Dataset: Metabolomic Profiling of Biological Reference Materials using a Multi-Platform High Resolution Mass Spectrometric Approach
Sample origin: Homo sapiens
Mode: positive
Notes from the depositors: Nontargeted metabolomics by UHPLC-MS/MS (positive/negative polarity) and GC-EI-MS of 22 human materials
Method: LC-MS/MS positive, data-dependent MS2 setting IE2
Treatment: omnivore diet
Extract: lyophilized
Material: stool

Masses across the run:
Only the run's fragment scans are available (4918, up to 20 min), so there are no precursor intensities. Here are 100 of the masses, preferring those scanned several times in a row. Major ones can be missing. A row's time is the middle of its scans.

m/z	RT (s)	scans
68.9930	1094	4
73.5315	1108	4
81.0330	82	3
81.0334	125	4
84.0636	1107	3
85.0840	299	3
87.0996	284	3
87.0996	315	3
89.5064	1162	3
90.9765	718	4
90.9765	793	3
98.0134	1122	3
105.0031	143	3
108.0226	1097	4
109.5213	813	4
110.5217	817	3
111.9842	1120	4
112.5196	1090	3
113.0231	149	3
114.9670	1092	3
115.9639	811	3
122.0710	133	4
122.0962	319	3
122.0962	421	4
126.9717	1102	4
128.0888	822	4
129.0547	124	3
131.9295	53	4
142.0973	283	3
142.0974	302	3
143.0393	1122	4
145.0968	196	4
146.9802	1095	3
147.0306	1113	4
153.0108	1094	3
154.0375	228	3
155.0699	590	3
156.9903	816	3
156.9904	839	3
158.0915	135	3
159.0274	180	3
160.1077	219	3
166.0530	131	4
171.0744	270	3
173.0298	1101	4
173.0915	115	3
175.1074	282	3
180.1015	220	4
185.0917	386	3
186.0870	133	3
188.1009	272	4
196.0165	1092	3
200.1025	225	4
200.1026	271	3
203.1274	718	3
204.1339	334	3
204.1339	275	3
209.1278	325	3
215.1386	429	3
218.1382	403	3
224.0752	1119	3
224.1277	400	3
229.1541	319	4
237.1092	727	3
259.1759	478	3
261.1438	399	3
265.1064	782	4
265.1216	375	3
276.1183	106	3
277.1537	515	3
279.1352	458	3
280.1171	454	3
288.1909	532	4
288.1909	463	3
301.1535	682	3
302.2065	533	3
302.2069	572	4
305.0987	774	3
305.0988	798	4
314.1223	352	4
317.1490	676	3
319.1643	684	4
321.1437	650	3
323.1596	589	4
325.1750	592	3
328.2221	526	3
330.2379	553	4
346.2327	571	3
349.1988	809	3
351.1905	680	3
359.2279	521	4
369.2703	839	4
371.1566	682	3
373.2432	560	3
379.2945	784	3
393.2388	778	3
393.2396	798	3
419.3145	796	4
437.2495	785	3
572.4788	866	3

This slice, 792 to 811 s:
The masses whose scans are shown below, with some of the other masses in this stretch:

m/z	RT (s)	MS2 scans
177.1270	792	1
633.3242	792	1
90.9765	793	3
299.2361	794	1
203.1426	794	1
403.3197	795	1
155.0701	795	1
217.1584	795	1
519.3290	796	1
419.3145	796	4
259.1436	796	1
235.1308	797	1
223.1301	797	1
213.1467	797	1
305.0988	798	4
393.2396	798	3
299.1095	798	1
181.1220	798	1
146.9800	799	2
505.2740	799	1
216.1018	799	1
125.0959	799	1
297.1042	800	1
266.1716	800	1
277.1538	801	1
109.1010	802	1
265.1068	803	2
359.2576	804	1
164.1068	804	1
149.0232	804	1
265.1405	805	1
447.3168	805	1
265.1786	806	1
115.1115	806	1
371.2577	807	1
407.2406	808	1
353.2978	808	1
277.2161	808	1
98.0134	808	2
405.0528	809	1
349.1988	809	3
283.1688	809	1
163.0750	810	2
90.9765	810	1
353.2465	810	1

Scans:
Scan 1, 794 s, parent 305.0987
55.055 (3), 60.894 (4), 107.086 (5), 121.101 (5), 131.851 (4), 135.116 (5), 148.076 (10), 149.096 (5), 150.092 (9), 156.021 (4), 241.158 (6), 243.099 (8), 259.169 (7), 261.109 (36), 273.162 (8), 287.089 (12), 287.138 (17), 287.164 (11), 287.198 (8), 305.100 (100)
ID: Tentative composition C14H18NaO6+.

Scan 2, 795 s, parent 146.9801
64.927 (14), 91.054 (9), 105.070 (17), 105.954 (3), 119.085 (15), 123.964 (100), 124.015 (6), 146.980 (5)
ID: No confident match or formula.

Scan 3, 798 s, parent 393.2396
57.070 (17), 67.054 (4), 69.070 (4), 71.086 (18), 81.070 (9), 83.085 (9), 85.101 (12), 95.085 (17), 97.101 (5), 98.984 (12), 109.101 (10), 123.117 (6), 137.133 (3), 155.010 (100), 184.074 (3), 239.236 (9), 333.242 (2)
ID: Composition C19H38O6P+; not identified further. Likely class: Glycerophospholipids.
Fragment ions: 239.236 C16H31O+ (loss of C3H7O5P) | 155.010 C3H8O5P+ | 123.117 C9H15+ | 109.101 C8H13+ | 98.984 H4O4P+ | 97.101 C7H13+ | 95.085 C7H11+ | 85.101 C6H13+ | 83.085 C6H11+ | 81.070 C6H9+ | 71.086 C5H11+ | 69.070 C5H9+ | 57.070 C4H9+

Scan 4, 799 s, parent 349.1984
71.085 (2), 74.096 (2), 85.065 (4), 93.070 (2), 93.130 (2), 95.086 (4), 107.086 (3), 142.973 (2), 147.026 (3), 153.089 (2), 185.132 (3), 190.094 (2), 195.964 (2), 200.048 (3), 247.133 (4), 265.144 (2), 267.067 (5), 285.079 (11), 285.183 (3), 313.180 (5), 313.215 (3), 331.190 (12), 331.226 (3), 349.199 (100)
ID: Mass differences fit CH2O2 + H2O to 285.183. By mass alone: 107.086 C8H11+, 95.086 C7H11+, 93.070 C7H9+, 85.065 C5H9O+, 74.096 C4H12N+, 71.085 C5H11+.

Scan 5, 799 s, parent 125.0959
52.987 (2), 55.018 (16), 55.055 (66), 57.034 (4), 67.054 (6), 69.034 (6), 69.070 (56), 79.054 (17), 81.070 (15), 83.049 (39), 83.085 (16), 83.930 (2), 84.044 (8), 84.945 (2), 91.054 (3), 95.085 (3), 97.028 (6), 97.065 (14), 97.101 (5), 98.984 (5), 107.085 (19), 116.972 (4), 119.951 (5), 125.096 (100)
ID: Composition C8H13O+; not identified further.
Fragment ions: 125.096 C8H13O+ (precursor) | 107.085 C8H11+ (loss of H2O) | 97.101 C7H13+ (loss of CO) | 97.065 C6H9O+ (loss of C2H4) | 95.085 C7H11+ (loss of CH2O) | 91.054 C7H7+ | 83.085 C6H11+ (loss of C2H2O) | 83.049 C5H7O+ (loss of C3H6) | 81.070 C6H9+ (loss of C2H4O) | 79.054 C6H7+ (loss of C2H6O) | 69.070 C5H9+ (loss of C3H4O) | 69.034 C4H5O+ (loss of C4H8) | 67.054 C5H7+ (loss of C3H6O) | 57.034 C3H5O+ (loss of C5H8) | 55.055 C4H7+ (loss of C4H6O) | 55.018 C3H3O+ (loss of C5H10)

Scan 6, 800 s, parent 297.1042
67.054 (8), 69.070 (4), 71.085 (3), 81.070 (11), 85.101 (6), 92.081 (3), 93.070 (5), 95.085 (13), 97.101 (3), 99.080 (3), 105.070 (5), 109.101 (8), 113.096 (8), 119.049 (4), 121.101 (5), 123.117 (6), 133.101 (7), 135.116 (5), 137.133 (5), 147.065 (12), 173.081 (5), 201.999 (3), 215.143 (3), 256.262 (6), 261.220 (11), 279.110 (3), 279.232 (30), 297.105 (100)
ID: By mass alone: 173.081 C8H13O4+, 147.065 C6H11O4+, 133.101 C10H13+, 113.096 C7H13O+, 105.070 C8H9+, 99.080 C6H11O+, 97.101 C7H13+, 95.085 C7H11+, 93.070 C7H9+, 85.101 C6H13+, 81.070 C6H9+, 71.085 C5H11+, 69.070 C5H9+, 67.054 C5H7+.

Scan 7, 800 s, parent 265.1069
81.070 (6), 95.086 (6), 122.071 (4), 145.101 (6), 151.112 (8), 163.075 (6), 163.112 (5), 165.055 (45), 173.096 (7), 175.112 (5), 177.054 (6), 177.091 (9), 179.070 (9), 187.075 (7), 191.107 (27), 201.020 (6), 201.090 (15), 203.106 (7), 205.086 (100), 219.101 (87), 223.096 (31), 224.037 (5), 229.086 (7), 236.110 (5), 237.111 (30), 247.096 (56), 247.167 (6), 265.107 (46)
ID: Composition C14H17O5+; not identified further.
Fragment ions: 265.107 C14H17O5+ (precursor) | 247.096 C14H15O4+ (loss of H2O) | 237.111 C13H17O4+ (loss of CO) | 229.086 C14H13O3+ (loss of 2 H2O) | 223.096 C12H15O4+ (loss of C2H2O) | 219.101 C13H15O3+ (loss of CH2O2) | 205.086 C12H13O3+ (loss of C2H4O2) | 203.106 C13H15O2+ (loss of CH2O3) | 201.090 C13H13O2+ (loss of CH2O2 + H2O) | 191.107 C12H15O2+ (loss of C2H2O3) | 187.075 C12H11O2+ (loss of C2H6O3) | 179.070 C10H11O3+ (loss of C4H6O2) | 177.091 C11H13O2+ (loss of C3H4O3) | 177.054 C10H9O3+ (loss of C4H8O2) | 175.112 C12H15O+ (loss of C2H2O4) | 173.096 C12H13O+ (loss of C2H4O4) | 165.055 C9H9O3+ (loss of C5H8O2) | 163.112 C11H15O+ (loss of C3H2O4) | 163.075 C10H11O2+ (loss of C4H6O3) | 151.112 C10H15O+ (loss of C4H2O4) | 145.101 C11H13+ (loss of C3H4O5) | 95.086 C7H11+ (loss of C7H6O5) | 81.070 C6H9+ (loss of C8H8O5)

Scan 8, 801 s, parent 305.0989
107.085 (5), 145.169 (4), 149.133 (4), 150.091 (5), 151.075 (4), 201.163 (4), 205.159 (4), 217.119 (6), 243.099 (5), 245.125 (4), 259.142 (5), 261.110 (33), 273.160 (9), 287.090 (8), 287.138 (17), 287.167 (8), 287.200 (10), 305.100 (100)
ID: Ion C14H18NaO6+, likely [M+Na]+ of C14H18O6; structure open.

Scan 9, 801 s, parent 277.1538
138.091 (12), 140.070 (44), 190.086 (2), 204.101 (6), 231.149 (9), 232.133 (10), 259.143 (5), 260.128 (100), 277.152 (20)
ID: Composition C15H21N2O3+; not identified further.
Fragment ions: 277.152 C15H21N2O3+ (precursor) | 260.128 C15H18NO3+ (loss of NH3) | 259.143 C15H19N2O2+ (loss of H2O) | 232.133 C14H18NO2+ (loss of CH3NO) | 231.149 C14H19N2O+ (loss of CH2O2) | 204.101 C12H14NO2+ (loss of C3H7NO) | 140.070 C7H10NO2+ (loss of C8H11NO) | 138.091 C8H12NO+ (loss of C7H9NO2)

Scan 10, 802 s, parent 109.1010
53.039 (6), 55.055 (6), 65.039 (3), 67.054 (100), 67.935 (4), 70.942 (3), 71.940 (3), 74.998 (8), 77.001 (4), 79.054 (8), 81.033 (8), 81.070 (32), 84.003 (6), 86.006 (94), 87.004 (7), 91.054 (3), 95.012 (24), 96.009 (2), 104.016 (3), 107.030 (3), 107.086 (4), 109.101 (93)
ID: Tentative composition C8H13+.
Fragment ions: 109.101 C8H13+ (precursor) | 81.070 C6H9+ (loss of C2H4) | 79.054 C6H7+ (loss of C2H6) | 67.054 C5H7+ (loss of C3H6) | 55.055 C4H7+ (loss of C4H6) | 53.039 C4H5+ (loss of C4H8)

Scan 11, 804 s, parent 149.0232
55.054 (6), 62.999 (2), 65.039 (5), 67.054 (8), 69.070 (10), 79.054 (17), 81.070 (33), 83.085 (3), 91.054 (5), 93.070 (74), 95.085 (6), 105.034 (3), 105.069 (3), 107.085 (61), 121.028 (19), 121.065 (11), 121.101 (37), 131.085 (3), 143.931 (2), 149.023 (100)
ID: Composition C8H5O3+; not identified further. A better scan would help confirm this.

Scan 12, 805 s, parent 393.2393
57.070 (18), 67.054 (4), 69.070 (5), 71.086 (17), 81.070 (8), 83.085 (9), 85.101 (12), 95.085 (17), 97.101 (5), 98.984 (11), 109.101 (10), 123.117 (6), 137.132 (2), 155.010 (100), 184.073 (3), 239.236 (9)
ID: Composition C19H38O6P+; not identified further. Likely class: Glycerophospholipids.
Fragment ions: 239.236 C16H31O+ (loss of C3H7O5P) | 155.010 C3H8O5P+ | 123.117 C9H15+ | 109.101 C8H13+ | 98.984 H4O4P+ | 97.101 C7H13+ | 95.085 C7H11+ | 85.101 C6H13+ | 83.085 C6H11+ | 81.070 C6H9+ | 71.086 C5H11+ | 69.070 C5H9+ | 57.070 C4H9+

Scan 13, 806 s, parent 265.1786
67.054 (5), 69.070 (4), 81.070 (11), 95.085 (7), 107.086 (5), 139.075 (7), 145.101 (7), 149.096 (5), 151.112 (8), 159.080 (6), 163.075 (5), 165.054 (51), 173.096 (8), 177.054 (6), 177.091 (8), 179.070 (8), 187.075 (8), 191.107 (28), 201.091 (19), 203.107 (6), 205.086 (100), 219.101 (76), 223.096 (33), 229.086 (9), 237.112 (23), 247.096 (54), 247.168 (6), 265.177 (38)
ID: Tentative composition C16H25O3+. A better scan would help confirm this.

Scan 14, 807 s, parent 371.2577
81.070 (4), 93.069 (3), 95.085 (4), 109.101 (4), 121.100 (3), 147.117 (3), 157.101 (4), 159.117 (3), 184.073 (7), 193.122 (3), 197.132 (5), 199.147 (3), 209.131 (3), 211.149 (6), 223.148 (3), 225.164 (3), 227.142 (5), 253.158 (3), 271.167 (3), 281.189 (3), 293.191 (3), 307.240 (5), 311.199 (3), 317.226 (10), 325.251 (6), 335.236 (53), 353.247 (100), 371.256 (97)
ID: Level 3: related to the [M+H-H2O]+ ion of 12-Ketolithocholic acid, CC(CCC(=O)O)C1CCC2C3CCC4CC(O)CCC4(C)C3CC(=O)C12C, with -H2 (-2.0157 Da). That gives C24H35O3+. Treat the relationship as a lead only.
Fragment ions: 371.256 C24H35O3+ (precursor) | 353.247 C24H33O2+ (loss of H2O) | 335.236 C24H31O+ (loss of 2 H2O) | 325.251 C23H33O+ (loss of CH2O2) | 317.226 C24H29+ (loss of 3 H2O) | 253.158 C18H21O+ (loss of C6H14O2) | 227.142 C16H19O+ (loss of C8H16O2) | 225.164 C17H21+ (loss of C7H14O3) | 223.148 C17H19+ (loss of C7H16O3) | 211.149 C16H19+ (loss of C8H16O3) | 209.131 C16H17+ (loss of C8H18O3) | 199.147 C15H19+ (loss of C9H16O3) | 197.132 C15H17+ (loss of C9H18O3) | 193.122 C12H17O2+ (loss of C12H18O) | 159.117 C12H15+ | 157.101 C12H13+ | 147.117 C11H15+ | 121.100 C9H13+ | 109.101 C8H13+ | 95.085 C7H11+ | 93.069 C7H9+ | 81.070 C6H9+

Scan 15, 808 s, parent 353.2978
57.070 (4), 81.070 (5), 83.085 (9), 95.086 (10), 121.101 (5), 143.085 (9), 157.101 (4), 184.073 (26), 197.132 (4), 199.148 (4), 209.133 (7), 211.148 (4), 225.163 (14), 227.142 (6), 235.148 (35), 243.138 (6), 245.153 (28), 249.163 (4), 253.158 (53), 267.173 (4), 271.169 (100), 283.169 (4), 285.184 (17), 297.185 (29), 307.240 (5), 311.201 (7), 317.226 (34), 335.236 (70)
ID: By mass alone: 143.085 C11H11+, 121.101 C9H13+, 95.086 C7H11+, 83.085 C6H11+, 81.070 C6H9+.

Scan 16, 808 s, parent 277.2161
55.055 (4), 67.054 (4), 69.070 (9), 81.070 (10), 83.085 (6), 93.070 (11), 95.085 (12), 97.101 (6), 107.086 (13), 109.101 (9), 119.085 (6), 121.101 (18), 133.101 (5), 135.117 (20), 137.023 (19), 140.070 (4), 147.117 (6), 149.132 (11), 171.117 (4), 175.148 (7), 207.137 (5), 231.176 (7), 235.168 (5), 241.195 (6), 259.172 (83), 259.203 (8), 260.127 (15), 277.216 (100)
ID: Composition C18H29O2+; not identified further.

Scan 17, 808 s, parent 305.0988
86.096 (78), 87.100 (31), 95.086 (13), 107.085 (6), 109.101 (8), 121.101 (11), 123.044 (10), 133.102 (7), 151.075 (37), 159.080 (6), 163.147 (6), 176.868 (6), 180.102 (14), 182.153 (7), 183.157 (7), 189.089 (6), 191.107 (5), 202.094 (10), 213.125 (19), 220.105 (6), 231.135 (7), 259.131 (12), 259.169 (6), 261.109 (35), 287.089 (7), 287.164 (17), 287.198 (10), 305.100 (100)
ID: Mass differences fit CO2 to 261.109. By mass alone: 151.075 C9H11O2+, 123.044 C7H7O2+, 121.101 C9H13+, 109.101 C8H13+, 107.085 C8H11+, 95.086 C7H11+, 86.096 C5H12N+. Possible markers: 86.096 (leucine or isoleucine immonium).

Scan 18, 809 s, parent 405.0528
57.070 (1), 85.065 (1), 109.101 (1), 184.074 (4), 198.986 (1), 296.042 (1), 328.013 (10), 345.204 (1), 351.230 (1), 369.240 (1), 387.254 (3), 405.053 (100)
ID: By mass alone: 109.101 C8H13+, 85.065 C5H9O+, 57.070 C4H9+. Ranked ion formulas (unconfirmed): C13H17N4O7S2+ 0.09.

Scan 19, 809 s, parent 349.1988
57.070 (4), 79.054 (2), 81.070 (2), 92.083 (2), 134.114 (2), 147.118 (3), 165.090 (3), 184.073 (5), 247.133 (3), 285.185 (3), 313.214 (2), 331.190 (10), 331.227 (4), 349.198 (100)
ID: By mass alone: 81.070 C6H9+, 79.054 C6H7+, 57.070 C4H9+.

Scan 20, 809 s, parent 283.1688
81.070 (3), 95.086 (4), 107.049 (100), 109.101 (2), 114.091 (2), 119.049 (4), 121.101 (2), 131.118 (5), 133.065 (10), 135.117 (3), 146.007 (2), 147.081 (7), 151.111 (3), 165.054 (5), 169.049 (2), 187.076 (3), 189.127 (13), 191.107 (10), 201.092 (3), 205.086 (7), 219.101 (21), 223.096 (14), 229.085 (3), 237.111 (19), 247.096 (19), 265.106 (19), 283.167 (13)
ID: Ion C19H23O2+, likely [M+H]+ of C19H22O2; structure open.
Fragment ions: 283.167 C19H23O2+ (precursor) | 191.107 C12H15O2+ (loss of C7H8) | 189.127 C13H17O+ (loss of C6H6O) | 147.081 C10H11O+ (loss of C9H12O) | 133.065 C9H9O+ (loss of C10H14O) | 107.049 C7H7O+ (loss of C12H16O)
Chance of each structure: Centrolobol, Oc1ccc(CCCCC(O)CCc2ccc(O)cc2)cc1 as [M+H-H2O]+ 0.05 | 4-[1-(4-hydroxyphenyl)-4-methylcyclohexyl]phenol, CC1CCC(c2ccc(O)cc2)(c2ccc(O)cc2)CC1 as [M+H]+ 0.04 | 4-[1-(4-hydroxyphenyl)-3-methylcyclohexyl]phenol, CC1CCCC(c2ccc(O)cc2)(c2ccc(O)cc2)C1 as [M+H]+ 0.04 | something else 0.87

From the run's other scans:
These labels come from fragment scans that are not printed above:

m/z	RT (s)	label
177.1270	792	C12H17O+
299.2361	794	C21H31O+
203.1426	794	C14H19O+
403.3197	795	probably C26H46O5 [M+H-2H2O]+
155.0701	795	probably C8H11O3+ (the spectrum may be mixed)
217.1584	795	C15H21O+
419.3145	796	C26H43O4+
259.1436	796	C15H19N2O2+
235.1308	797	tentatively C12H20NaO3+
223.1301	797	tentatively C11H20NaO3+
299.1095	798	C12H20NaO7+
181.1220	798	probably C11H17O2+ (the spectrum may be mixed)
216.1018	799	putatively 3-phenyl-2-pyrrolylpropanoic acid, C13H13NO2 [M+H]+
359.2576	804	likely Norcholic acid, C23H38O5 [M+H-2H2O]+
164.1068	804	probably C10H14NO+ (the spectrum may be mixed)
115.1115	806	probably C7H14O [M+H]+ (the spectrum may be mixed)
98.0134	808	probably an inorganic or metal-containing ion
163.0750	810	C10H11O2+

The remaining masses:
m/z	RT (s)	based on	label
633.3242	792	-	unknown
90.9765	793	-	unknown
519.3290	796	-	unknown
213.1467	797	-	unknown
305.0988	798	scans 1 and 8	probably C14H18O6 [M+Na]+
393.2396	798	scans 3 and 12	C19H38O6P+
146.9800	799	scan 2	unknown
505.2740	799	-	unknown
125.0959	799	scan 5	C8H13O+
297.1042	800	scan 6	unknown
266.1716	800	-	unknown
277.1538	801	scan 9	C15H21N2O3+
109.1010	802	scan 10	tentatively C8H13+
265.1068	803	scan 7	C14H17O5+
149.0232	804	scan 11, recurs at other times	probably C8H5O3+ (perhaps background, or a peak's tail)
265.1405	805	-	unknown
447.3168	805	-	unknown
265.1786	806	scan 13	tentatively C16H25O3+
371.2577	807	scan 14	C24H35O3+
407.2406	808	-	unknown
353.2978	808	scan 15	unknown
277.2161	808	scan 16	probably C18H29O2+
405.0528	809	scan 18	unknown
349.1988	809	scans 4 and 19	unknown
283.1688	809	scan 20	probably C19H22O2 [M+H]+
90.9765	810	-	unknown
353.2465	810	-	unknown